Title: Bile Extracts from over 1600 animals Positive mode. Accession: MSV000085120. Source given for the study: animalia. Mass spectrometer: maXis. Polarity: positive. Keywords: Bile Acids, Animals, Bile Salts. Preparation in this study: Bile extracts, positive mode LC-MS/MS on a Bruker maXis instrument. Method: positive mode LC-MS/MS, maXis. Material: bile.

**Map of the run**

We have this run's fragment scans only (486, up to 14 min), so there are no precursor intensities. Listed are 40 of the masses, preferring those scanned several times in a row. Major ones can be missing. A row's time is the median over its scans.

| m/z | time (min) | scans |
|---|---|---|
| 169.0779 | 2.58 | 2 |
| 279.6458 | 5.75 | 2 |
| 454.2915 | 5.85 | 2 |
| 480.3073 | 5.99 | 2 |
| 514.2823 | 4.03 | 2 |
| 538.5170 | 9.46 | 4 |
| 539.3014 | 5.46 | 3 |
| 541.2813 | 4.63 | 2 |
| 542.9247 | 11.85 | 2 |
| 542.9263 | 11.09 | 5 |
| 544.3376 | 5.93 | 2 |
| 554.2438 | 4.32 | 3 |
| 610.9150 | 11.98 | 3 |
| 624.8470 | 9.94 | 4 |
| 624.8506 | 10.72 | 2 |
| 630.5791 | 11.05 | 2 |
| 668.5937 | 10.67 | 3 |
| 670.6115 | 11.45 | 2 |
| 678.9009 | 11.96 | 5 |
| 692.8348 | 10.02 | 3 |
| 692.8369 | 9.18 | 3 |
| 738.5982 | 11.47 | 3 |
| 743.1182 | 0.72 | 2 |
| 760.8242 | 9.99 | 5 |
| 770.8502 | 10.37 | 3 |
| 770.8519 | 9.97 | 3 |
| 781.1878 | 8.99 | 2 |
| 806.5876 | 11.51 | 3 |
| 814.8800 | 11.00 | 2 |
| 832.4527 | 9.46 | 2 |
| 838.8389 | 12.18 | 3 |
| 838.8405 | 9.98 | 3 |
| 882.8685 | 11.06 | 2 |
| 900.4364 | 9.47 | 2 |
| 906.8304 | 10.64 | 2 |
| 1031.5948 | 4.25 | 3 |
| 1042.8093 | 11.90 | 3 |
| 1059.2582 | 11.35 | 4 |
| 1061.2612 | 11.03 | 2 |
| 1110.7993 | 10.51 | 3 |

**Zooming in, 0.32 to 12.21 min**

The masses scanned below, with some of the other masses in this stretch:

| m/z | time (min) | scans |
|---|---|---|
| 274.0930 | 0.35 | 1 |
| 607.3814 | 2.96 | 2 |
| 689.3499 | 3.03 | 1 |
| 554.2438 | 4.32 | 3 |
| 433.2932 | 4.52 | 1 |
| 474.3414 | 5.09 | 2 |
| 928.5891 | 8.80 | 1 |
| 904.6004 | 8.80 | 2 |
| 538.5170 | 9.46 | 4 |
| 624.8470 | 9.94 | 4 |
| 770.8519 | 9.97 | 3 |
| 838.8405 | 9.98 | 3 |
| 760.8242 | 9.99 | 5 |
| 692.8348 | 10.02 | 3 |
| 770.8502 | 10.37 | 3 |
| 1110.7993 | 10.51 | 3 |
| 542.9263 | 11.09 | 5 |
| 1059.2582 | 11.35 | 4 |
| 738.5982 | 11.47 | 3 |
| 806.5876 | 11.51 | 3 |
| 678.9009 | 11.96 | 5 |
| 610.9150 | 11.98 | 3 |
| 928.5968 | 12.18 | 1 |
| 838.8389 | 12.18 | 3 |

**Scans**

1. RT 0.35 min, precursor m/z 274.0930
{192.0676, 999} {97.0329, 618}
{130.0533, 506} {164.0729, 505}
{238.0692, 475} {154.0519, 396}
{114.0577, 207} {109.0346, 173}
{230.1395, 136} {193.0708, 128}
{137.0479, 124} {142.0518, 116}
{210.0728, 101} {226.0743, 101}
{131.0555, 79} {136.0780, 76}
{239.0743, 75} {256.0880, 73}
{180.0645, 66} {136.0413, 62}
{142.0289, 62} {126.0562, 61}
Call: Neutral losses: C5H8O4 to 142.0518. Tentative composition C11H16NO7+. A better scan would help confirm this. Some main peaks are unassigned, so the spectrum may be mixed.

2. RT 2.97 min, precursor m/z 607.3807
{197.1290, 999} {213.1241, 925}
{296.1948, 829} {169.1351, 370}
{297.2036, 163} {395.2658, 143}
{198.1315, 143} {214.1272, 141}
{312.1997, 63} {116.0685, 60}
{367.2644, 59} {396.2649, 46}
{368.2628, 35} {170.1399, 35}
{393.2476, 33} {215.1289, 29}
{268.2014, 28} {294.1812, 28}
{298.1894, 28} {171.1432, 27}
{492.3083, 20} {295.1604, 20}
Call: Assigned ions: 312.1997 C13H30NO7+, 213.1241 C10H17N2O3+, 197.1290 C10H17N2O2+. Tentatively CC(C)C(NC(=O)C1CCCN1)C(=O)NC(C(=O)NC(C(=O)N1CCCC1C(=O)N1CCCC1C(=O)O)C(C)C)C(C)C or a related isomer (C30H50N6O7, [M+H]+). (p = 0.63) Likely class: Polypeptides.

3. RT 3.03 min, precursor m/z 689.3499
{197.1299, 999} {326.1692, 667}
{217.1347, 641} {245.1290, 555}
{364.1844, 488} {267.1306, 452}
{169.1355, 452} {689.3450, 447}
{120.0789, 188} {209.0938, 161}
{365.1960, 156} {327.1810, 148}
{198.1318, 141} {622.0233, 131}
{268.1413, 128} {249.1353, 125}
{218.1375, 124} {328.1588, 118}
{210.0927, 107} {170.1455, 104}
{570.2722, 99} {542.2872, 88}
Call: Composition C33H49N6O10+; not identified further. (p = 0.94)

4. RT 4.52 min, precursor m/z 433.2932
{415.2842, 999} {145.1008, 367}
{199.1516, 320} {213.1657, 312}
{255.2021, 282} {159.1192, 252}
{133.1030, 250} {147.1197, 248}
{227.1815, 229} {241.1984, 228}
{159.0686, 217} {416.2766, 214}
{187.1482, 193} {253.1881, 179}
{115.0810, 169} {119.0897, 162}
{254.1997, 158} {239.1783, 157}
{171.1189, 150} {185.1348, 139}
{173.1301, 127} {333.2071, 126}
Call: Neutral losses: H2O to 415.2842. Composition C26H41O5+; not identified further. Some main peaks are unassigned, so the spectrum may be mixed.

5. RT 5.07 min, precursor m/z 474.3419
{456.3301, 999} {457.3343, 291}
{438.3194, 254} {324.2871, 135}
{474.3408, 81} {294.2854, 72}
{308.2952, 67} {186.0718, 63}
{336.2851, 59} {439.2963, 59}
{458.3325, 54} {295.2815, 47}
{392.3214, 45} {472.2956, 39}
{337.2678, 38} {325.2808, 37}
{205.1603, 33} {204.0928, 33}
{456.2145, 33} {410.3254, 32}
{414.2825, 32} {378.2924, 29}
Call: Neutral losses: H2O to 456.3301, 2 H2O to 438.3194.

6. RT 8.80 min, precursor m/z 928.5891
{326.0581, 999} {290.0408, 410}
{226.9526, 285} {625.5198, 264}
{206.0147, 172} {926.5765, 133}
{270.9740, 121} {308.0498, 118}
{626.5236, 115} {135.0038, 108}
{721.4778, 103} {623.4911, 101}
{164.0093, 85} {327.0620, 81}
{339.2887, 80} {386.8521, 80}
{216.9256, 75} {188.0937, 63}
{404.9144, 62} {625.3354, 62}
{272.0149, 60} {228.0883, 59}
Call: Tentative composition C49H87NO13P+. (p = 0.60)

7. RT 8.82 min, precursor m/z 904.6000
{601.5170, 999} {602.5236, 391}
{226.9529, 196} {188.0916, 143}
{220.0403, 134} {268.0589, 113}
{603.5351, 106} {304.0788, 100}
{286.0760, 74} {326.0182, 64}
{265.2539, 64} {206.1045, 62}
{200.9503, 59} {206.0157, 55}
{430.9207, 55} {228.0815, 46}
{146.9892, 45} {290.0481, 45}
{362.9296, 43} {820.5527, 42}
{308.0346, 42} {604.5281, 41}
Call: Tentative composition C51H87NO10P+. This spectrum alone may not be enough to confirm it. (p = 0.55)

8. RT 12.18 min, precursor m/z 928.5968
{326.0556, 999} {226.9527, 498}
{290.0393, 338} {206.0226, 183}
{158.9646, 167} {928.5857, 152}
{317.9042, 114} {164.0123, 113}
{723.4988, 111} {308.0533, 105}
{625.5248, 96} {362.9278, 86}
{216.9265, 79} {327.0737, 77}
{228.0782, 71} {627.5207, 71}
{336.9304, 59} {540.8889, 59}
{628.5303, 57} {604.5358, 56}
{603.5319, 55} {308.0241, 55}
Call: Tentative composition C51H88NNaO10P+. Another ion of the same compound would help confirm this. (p = 0.63)

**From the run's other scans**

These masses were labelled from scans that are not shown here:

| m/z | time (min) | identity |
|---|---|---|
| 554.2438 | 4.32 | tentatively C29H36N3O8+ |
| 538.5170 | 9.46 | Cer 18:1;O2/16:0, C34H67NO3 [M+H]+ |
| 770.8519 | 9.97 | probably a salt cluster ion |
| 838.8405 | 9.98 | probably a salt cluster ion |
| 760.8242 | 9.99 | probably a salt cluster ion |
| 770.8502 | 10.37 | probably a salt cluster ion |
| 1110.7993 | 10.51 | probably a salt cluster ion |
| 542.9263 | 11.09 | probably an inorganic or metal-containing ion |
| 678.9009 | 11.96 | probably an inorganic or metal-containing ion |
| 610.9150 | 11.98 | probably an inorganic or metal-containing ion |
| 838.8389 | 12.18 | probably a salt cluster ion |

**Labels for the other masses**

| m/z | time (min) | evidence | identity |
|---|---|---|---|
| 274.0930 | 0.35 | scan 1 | tentatively C11H16NO7+ (the spectrum may be mixed) |
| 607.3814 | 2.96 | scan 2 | tentatively CC(C)C(NC(=O)C1CCCN1)C(=O)NC(C(=O)NC(C(=O)N1CCCC1C(=O)N1CCCC1C(=O)O)C(C)C)C(C)C or an isomer, C30H50N6O7 [M+H]+ |
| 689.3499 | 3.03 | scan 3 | C33H49N6O10+ |
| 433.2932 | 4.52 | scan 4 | probably C26H41O5+ (the spectrum may be mixed) |
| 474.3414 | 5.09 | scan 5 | unknown |
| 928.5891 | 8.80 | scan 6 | tentatively C49H87NO13P+ |
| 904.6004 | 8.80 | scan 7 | tentatively C51H87NO10P+ |
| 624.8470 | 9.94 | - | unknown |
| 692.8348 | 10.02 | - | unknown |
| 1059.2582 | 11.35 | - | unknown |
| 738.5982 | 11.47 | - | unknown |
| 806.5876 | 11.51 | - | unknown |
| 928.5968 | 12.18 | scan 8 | tentatively C51H88NNaO10P+ |